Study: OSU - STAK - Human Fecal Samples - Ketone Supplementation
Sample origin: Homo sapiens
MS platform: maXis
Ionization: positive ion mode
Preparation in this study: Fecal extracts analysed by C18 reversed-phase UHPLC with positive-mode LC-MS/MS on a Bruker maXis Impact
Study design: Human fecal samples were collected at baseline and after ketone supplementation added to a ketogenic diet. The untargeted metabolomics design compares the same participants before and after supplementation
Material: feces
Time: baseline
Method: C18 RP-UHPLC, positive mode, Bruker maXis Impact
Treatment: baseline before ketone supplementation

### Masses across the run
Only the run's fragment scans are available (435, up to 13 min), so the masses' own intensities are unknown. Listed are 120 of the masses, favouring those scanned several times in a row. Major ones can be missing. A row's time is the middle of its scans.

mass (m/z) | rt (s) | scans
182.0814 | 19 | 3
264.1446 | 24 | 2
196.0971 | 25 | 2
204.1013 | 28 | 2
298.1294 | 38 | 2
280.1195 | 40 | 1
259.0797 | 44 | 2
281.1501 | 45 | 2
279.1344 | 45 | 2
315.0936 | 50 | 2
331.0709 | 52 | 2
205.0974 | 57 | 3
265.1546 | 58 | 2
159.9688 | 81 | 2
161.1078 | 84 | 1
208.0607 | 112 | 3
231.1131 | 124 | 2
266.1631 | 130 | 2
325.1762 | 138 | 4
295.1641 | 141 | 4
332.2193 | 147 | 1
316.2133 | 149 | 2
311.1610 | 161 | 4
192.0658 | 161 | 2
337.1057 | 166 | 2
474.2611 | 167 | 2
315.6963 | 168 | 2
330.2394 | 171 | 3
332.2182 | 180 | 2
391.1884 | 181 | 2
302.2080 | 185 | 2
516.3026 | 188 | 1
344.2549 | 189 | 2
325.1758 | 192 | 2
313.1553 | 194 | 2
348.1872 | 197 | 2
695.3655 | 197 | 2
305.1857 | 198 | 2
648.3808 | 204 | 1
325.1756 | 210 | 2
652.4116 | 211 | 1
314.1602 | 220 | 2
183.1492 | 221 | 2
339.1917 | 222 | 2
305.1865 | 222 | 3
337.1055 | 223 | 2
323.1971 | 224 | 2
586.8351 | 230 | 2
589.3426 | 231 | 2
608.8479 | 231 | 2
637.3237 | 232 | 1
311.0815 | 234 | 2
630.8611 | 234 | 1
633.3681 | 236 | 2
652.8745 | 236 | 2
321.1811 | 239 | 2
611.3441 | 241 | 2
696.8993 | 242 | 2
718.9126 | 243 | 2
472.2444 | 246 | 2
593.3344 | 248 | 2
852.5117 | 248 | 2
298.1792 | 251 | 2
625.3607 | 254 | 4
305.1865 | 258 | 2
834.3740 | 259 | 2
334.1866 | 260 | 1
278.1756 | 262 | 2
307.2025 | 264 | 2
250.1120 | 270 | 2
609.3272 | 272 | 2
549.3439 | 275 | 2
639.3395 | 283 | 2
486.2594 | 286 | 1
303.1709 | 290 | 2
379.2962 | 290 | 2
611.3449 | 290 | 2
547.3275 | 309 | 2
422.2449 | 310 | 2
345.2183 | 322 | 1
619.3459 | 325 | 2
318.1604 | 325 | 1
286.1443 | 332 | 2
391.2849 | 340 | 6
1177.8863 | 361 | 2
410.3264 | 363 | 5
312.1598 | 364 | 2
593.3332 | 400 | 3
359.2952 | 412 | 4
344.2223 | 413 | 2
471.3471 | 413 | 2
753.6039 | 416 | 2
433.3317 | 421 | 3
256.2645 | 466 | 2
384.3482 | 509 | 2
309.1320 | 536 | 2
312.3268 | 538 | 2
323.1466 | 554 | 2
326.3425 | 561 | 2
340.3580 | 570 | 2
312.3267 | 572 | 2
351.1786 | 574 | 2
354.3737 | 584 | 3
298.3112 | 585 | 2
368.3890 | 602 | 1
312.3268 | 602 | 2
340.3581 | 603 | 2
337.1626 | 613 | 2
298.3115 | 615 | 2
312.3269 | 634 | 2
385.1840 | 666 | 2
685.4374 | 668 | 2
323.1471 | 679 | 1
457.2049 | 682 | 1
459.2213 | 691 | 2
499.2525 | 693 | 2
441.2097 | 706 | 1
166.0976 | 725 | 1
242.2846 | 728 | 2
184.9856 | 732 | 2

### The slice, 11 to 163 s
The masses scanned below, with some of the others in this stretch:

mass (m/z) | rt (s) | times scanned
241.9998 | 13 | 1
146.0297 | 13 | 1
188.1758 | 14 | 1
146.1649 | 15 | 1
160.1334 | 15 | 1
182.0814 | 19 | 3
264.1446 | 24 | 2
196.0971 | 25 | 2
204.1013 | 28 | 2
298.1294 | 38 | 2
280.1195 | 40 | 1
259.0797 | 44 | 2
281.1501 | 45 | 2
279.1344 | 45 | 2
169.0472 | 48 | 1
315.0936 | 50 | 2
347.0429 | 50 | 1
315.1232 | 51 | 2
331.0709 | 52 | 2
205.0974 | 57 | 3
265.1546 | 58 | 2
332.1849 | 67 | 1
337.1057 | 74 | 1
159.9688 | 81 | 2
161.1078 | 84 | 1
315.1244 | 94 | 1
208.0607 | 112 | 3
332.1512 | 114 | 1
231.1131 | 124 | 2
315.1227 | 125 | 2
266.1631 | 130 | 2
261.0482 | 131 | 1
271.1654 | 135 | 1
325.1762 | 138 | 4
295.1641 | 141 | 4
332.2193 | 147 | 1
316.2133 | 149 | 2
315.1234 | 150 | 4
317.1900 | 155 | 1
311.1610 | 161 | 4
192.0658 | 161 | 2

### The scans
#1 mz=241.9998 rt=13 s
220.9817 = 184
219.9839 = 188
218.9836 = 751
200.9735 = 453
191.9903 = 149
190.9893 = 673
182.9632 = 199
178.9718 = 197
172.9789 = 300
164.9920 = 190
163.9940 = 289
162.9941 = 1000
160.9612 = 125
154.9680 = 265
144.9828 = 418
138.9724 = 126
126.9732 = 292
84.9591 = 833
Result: Likely inorganic or metal-containing ion.

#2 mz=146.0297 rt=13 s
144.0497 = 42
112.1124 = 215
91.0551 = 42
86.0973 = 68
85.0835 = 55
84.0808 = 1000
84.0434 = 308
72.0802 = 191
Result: Unknown.

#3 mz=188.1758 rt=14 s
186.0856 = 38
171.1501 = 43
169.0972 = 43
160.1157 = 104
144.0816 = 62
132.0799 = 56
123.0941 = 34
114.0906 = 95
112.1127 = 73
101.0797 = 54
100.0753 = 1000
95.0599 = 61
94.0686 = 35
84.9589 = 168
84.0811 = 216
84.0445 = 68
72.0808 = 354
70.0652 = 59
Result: Ion C9H22N3O+, likely [M+H]+ of C9H21N3O; structure open. Class: Carboximidic acids and derivatives.
Possible structures for C9H21N3O [M+H]+ (probability): N1-Acetylspermidine, CC(=O)NCCCNCCCCN, p=0.21 | N8-Acetylspermidine, CC(=O)NCCCCNCCCN, p=0.03 | something else, p=0.76
Peak assignments: m/z 70.0652 C4H8N+ (loss of C5H14N2O) | m/z 72.0808 C4H10N+ (loss of C5H12N2O) | m/z 84.0445 C4H6NO+ | m/z 84.0811 C5H10N+ (loss of C4H12N2O) | m/z 95.0599 C5H7N2+ | m/z 100.0753 C5H10NO+ (loss of C4H12N2) | m/z 112.1127 C7H14N+ (loss of C2H8N2O) | m/z 114.0906 C6H12NO+ (loss of C3H10N2)

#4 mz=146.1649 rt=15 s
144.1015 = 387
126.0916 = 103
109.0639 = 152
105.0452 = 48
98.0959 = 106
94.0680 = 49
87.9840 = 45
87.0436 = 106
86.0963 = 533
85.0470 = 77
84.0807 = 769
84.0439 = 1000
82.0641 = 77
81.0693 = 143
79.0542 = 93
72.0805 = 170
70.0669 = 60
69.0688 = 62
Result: Ion formula C7H20N3+; adduct and structure open. Some main peaks are unassigned, so the spectrum may be mixed.

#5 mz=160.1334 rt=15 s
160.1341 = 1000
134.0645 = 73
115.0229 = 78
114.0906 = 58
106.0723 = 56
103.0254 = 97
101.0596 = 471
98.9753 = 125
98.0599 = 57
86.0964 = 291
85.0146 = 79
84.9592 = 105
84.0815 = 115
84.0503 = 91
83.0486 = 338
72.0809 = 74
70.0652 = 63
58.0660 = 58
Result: Ion formula C8H18NO2+; adduct and structure open.
Peak assignments: m/z 58.0660 C3H8N+ (loss of C5H10O2) | m/z 70.0652 C4H8N+ (loss of C4H10O2) | m/z 72.0809 C4H10N+ (loss of C4H8O2) | m/z 83.0486 C5H7O+ | m/z 84.0815 C5H10N+ (loss of C3H8O2) | m/z 86.0964 C5H12N+ (loss of C3H6O2) | m/z 98.0599 C5H8NO+ | m/z 101.0596 C5H9O2+ (loss of C3H9N) | m/z 114.0906 C6H12NO+ (loss of C2H6O) | m/z 160.1341 precursor

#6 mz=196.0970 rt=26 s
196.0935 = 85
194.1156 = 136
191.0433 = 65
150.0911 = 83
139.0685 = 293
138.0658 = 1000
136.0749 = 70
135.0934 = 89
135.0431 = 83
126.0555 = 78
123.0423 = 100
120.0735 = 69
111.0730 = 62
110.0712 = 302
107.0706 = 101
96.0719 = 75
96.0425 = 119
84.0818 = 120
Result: Ion formula C10H14NO3+; adduct and structure open. This scan alone may not settle the call. Some main peaks are unassigned, so the spectrum may be mixed.

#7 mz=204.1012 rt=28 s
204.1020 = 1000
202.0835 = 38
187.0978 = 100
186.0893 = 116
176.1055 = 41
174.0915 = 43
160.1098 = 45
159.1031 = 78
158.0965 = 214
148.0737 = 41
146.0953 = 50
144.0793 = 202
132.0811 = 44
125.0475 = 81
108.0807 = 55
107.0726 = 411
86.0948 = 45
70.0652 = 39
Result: Ion formula C12H14NO2+; adduct and structure open.
Possible structures for C12H13NO2 [M+H]+ (probability): Cc1ccc(Cc2ccc(CO)o2)cn1 (in silico), p=0.11 | something else, p=0.89
Peak assignments: m/z 70.0652 C4H8N+ (loss of C8H6O2) | m/z 107.0726 C7H9N+• | m/z 108.0807 C7H10N+ (loss of C5H4O2) | m/z 125.0475 C6H7NO2+• | m/z 132.0811 C9H10N+ (loss of C3H4O2) | m/z 158.0965 C11H12N+ (loss of CH2O2) | m/z 174.0915 C11H12NO+ (loss of CH2O) | m/z 187.0978 C12H13NO+• | m/z 204.1020 precursor

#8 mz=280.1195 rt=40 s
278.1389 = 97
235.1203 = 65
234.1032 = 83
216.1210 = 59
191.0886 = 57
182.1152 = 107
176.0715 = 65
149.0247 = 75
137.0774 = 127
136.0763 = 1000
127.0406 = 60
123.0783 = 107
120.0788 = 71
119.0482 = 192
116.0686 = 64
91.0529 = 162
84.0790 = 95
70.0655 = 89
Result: Tentative composition C14H18NO5+. This scan alone may not settle the call.
Peak assignments: m/z 70.0655 C4H8N+ | m/z 119.0482 C8H7O+ (loss of C6H11NO4) | m/z 136.0763 C8H10NO+ (loss of C6H8O4) | m/z 176.0715 C10H10NO2+ (loss of C4H8O3)

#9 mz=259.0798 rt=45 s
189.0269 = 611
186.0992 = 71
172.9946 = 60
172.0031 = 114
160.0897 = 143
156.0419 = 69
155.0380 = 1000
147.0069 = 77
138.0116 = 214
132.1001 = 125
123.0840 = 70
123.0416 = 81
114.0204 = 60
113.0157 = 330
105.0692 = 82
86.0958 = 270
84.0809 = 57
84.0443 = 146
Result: [M+H]+ of C8H14N6S2, probably N=C(N)CCSCc1csc(N=C(N)N)n1. Class: Azoles.
Possible structures for C8H14N6S2 [M+H]+ (probability): N=C(N)CCSCc1csc(N=C(N)N)n1, p=0.75 | something else, p=0.25
Peak assignments: m/z 84.0809 C5H10N+ (loss of C3H5N5S2) | m/z 86.0958 C5H12N+ (loss of C3H3N5S2) | m/z 138.0116 C5H4N3S+ (loss of C3H11N3S) | m/z 155.0380 C5H7N4S+ (*Cc1csc(N=C(N)N)n1) | m/z 160.0897 C6H14N3S+ (loss of C2HN3S) | m/z 172.9946 C4H5N4S2+ (loss of C4H10N2) | m/z 189.0269 C5H9N4S2+ (*SCc1csc(N=C(N)N)n1)

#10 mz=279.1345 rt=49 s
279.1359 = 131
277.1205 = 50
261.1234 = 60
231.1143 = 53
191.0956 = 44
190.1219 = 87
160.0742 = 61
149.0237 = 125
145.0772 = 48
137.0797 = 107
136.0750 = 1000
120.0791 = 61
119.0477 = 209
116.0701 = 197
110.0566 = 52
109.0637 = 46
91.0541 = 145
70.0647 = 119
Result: Tentatively tyrosyl-proline, NC(Cc1ccc(O)cc1)C(=O)N1CCCC1C(=O)O or a related isomer (C14H18N2O4, [M+H]+). Class: Carboxylic acids and derivatives.
Peak assignments: m/z 70.0647 C4H8N+ | m/z 91.0541 C7H7+ (loss of C7H12N2O4) | m/z 109.0637 C7H9O+ (loss of C7H10N2O3) | m/z 116.0701 C5H10NO2+ (loss of C9H9NO2) | m/z 136.0750 C8H10NO+ (loss of C6H9NO3) | m/z 149.0237 C8H5O3+ (loss of C6H14N2O) | m/z 190.1219 C12H16NO+ (loss of C2H3NO3) | m/z 261.1234 C14H17N2O3+ (loss of H2O) | m/z 279.1359 precursor

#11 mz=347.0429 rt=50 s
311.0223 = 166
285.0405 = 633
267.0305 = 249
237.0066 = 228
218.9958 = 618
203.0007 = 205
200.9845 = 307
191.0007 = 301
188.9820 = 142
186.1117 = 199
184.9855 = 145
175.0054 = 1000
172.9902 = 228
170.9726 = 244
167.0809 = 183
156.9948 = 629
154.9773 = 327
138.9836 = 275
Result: Reads as iron adduct ion (FeC12H19O8+).

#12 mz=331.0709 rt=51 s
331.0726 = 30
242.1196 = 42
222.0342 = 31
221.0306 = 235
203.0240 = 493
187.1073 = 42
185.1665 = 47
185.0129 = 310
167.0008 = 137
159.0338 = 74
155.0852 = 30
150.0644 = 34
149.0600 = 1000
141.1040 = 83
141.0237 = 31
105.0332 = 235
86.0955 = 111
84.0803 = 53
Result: Ranked ion formulas (unconfirmed): C11H15N4O6S+ 0.37. Precursor loses C6H10O4 to 185.0129. By mass alone: 86.0955 C5H12N+, 84.0803 C5H10N+.

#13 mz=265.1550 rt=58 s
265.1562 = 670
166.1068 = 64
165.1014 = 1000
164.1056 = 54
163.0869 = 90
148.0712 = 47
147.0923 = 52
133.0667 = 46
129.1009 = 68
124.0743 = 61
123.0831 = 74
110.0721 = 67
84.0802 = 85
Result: Tentative composition C14H21N2O3+. This scan alone may not settle the call.
Peak assignments: m/z 84.0802 C5H10N+ (loss of C9H11NO3) | m/z 147.0923 C9H11N2+ (loss of C5H10O3) | m/z 163.0869 C9H11N2O+ (loss of C5H10O2) | m/z 165.1014 C9H13N2O+ (loss of C5H8O2) | m/z 265.1562 precursor

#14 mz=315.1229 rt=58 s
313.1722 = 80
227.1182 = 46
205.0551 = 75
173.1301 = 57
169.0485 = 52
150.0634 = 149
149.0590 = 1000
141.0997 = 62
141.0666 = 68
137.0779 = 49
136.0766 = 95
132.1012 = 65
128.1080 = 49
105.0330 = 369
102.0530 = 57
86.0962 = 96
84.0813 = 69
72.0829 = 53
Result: [M+H]+ of C18H18O5, probably Diethylene glycol dibenzoate, O=C(OCCOCCOC(=O)c1ccccc1)c1ccccc1.
Possible structures for C18H18O5 [M+H]+ (probability): Diethylene glycol dibenzoate, O=C(OCCOCCOC(=O)c1ccccc1)c1ccccc1, p=0.77 | something else, p=0.23
Peak assignments: m/z 105.0330 C7H5O+ benzoyl | m/z 149.0590 C9H9O2+ (*CCOC(=O)c1ccccc1) | m/z 169.0485 C8H9O4+ (loss of C10H10O)

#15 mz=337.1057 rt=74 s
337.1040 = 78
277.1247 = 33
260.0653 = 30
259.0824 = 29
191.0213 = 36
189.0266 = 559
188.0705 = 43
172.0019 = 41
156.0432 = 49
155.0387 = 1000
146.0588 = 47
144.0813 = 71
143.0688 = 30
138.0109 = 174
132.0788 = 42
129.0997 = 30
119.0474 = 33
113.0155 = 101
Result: Ion formula C18H18NaO5+; adduct and structure open. This ion alone may not settle the call. Some main peaks are unassigned, so the spectrum may be mixed.

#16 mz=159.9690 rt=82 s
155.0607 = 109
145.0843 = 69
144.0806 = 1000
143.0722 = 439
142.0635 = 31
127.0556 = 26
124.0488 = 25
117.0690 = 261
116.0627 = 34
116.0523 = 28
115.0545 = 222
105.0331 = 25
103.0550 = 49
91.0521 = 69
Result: Unassigned.

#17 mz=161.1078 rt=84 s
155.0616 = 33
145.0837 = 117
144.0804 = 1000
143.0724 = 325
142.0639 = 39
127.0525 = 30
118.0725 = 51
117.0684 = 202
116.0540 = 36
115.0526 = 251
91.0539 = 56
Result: [M+H]+ of C10H12N2, probably Tryptamine, NCCc1c[nH]c2ccccc12. Class: Indoles and derivatives.
Possible structures for C10H12N2 [M+H]+ (probability): Tryptamine, NCCc1c[nH]c2ccccc12, p=0.83 | something else, p=0.17
Peak assignments: m/z 91.0539 C7H7+ (loss of C3H6N2) | m/z 143.0724 C10H9N+• | m/z 144.0804 C10H10N+ (loss of NH3)

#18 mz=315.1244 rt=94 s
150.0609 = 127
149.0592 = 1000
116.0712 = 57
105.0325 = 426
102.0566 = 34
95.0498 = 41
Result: [M+H]+ of C18H18O5, probably Diethylene glycol dibenzoate, O=C(OCCOCCOC(=O)c1ccccc1)c1ccccc1.
Possible structures for C18H18O5 [M+H]+ (probability): Diethylene glycol dibenzoate, O=C(OCCOCCOC(=O)c1ccccc1)c1ccccc1, p=0.84 | something else, p=0.16
Peak assignments: m/z 95.0498 C6H7O+ | m/z 105.0325 C7H5O+ benzoyl | m/z 149.0592 C9H9O2+ (*CCOC(=O)c1ccccc1)

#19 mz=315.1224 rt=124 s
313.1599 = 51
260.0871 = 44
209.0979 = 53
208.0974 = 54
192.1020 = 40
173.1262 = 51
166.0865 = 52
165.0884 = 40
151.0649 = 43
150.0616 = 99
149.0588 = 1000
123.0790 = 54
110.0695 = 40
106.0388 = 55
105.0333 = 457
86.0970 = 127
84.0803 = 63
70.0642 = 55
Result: By mass alone: 86.0970 C5H12N+, 84.0803 C5H10N+, 70.0642 C4H8N+.

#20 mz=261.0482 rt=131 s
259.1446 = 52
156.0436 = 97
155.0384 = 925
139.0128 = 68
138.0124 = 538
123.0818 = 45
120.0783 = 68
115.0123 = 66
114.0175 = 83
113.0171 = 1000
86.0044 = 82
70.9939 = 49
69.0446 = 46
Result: Ion formula C8H13N4O2S2+; adduct and structure open. Class: Azoles.
Peak assignments: m/z 69.0446 C3H5N2+ (loss of C5H8N2O2S2) | m/z 113.0171 C4H5N2S+ (loss of C4H8N2O2S) | m/z 138.0124 C5H4N3S+ (loss of C3H9NO2S) | m/z 155.0384 C5H7N4S+ (loss of C3H6O2S)

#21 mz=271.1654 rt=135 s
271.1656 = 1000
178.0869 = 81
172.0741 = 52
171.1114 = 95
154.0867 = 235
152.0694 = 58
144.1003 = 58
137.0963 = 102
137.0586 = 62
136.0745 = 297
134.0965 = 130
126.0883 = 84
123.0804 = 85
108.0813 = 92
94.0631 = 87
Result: Ion C13H23N2O4+, likely [M+H]+ of C13H22N2O4; structure open. This scan alone may not settle the call.
Peak assignments: m/z 108.0813 C7H10N+ (loss of C6H13NO4) | m/z 123.0804 C8H11O+ (loss of C5H12N2O3) | m/z 134.0965 C9H12N+ (loss of C4H11NO4) | m/z 137.0586 C8H9O2+ (loss of C5H14N2O2) | m/z 137.0963 C9H13O+ (loss of C4H10N2O3) | m/z 154.0867 C8H12NO2+ (loss of C5H11NO2) | m/z 178.0869 C10H12NO2+ | m/z 271.1656 precursor

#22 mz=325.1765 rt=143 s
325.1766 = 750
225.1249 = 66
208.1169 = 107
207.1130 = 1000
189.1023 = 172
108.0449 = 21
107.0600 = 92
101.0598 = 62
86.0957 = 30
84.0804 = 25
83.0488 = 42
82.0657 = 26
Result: Tentative composition C16H25N2O5+. This scan alone may not settle the call.
Peak assignments: m/z 83.0488 C5H7O+ | m/z 101.0598 C5H9O2+ | m/z 107.0600 C6H7N2+ | m/z 189.1023 C11H13N2O+ (loss of C5H12O4) | m/z 207.1130 C11H15N2O2+ (loss of C5H10O3) | m/z 325.1766 precursor

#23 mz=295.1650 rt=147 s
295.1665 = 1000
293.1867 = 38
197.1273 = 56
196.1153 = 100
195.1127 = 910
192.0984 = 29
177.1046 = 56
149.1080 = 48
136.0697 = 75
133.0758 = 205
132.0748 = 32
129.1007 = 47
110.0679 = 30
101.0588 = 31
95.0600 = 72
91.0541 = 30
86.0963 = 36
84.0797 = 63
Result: Tentative composition C15H23N2O4+.
Peak assignments: m/z 95.0600 C5H7N2+ | m/z 133.0758 C8H9N2+ (loss of C7H14O4) | m/z 149.1080 C9H13N2+ (loss of C6H10O4) | m/z 195.1127 C10H15N2O2+ (loss of C5H8O2) | m/z 197.1273 C10H17N2O2+ (loss of C5H6O2) | m/z 295.1665 precursor

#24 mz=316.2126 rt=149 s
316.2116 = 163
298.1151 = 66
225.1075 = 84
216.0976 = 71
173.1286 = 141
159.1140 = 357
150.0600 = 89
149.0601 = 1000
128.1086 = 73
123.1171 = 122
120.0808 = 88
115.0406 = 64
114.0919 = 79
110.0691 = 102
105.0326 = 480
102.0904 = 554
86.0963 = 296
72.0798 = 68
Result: Tentative composition C16H30NO5+. The call may need more than this one scan.
Peak assignments: m/z 72.0798 C4H10N+ | m/z 86.0963 C5H12N+ | m/z 102.0904 C5H12NO+ | m/z 105.0326 C7H5O+ | m/z 114.0919 C6H12NO+ | m/z 120.0808 C8H10N+ | m/z 123.1171 C9H15+ (loss of C7H15NO5) | m/z 149.0601 C9H9O2+ | m/z 316.2116 precursor

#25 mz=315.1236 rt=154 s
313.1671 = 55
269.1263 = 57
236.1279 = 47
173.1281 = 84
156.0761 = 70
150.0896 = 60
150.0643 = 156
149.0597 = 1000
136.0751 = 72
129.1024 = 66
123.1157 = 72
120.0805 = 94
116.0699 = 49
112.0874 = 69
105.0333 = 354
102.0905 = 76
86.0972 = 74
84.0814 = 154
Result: Ranked ion formulas (unconfirmed): C11H19N6O3S+ 0.09. By mass alone: 156.0761 C6H10N3O2+, 129.1024 C6H13N2O+, 120.0805 C8H10N+, 86.0972 C5H12N+, 84.0814 C5H10N+. Often a marker: 84.0814 (lysine or pipecolate immonium); isomers are possible.

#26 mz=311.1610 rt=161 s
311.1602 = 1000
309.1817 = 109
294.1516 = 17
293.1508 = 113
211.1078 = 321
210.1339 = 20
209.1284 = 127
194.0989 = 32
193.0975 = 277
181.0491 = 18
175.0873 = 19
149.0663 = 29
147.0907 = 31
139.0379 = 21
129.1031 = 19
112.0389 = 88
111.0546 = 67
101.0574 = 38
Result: Formula only (level 4): C15H22N2O5, [M+H]+.
Peak assignments: m/z 111.0546 C5H7N2O+ | m/z 112.0389 C5H6NO2+ (loss of C10H17NO3) | m/z 129.1031 C6H13N2O+ (loss of C9H10O4) | m/z 139.0379 C7H7O3+ (loss of C8H16N2O2) | m/z 147.0907 C9H11N2+ (loss of C6H12O5) | m/z 175.0873 C10H11N2O+ (loss of C5H12O4) | m/z 181.0491 C9H9O4+ (loss of C6H14N2O) | m/z 193.0975 C10H13N2O2+ (loss of C5H10O3) | m/z 209.1284 C11H17N2O2+ (loss of C4H6O3) | m/z 211.1078 C10H15N2O3+ (loss of C5H8O2) | m/z 293.1508 C15H21N2O4+ (loss of H2O) | m/z 311.1602 precursor

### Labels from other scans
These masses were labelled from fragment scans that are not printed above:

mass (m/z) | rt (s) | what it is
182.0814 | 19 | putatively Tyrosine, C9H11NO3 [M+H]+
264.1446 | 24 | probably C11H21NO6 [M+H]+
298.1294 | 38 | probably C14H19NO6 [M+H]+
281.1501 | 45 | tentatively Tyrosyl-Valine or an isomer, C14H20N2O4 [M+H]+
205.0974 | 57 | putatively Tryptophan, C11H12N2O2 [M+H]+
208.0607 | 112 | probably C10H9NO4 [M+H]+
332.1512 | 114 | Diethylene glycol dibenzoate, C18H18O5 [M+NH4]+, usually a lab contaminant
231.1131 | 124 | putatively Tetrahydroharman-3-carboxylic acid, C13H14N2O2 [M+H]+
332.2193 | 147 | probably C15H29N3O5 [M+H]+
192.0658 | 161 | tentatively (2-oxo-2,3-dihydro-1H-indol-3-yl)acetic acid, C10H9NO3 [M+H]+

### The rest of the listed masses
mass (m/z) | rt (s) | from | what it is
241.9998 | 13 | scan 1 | probably an inorganic or metal-containing ion
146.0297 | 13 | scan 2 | not assigned
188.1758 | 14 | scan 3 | probably C9H21N3O [M+H]+
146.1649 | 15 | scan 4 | probably C7H20N3+ (the spectrum may be mixed)
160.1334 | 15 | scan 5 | C8H18NO2+
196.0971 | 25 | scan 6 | probably C10H14NO3+ (the spectrum may be mixed)
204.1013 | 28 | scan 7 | C12H14NO2+
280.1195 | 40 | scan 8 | tentatively C14H18NO5+
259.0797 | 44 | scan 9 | likely N=C(N)CCSCc1csc(N=C(N)N)n1, C8H14N6S2 [M+H]+
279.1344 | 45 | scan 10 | tentatively tyrosyl-proline or an isomer, C14H18N2O4 [M+H]+
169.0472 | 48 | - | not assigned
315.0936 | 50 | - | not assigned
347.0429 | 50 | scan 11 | probably an iron adduct ion
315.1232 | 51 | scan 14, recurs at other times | likely Diethylene glycol dibenzoate, C18H18O5 [M+H]+, usually a lab contaminant (perhaps background, or a peak's tail)
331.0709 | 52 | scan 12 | not assigned
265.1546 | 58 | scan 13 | tentatively C14H21N2O3+
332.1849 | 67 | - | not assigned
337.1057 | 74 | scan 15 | probably C18H18NaO5+ (the spectrum may be mixed)
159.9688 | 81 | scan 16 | not assigned
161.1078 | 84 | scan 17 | likely Tryptamine, C10H12N2 [M+H]+
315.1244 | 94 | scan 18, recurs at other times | likely Diethylene glycol dibenzoate, C18H18O5 [M+H]+, usually a lab contaminant (perhaps background, or a peak's tail)
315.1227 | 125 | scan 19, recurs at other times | not assigned (perhaps background, or a peak's tail)
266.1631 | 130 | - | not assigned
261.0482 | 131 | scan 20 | C8H13N4O2S2+
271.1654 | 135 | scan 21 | probably C13H22N2O4 [M+H]+
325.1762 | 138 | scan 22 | tentatively C16H25N2O5+
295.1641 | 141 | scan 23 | tentatively C15H23N2O4+
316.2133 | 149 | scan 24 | tentatively C16H30NO5+
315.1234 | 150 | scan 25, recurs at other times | not assigned (perhaps background, or a peak's tail)
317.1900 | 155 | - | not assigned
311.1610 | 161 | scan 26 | probably C15H22N2O5 [M+H]+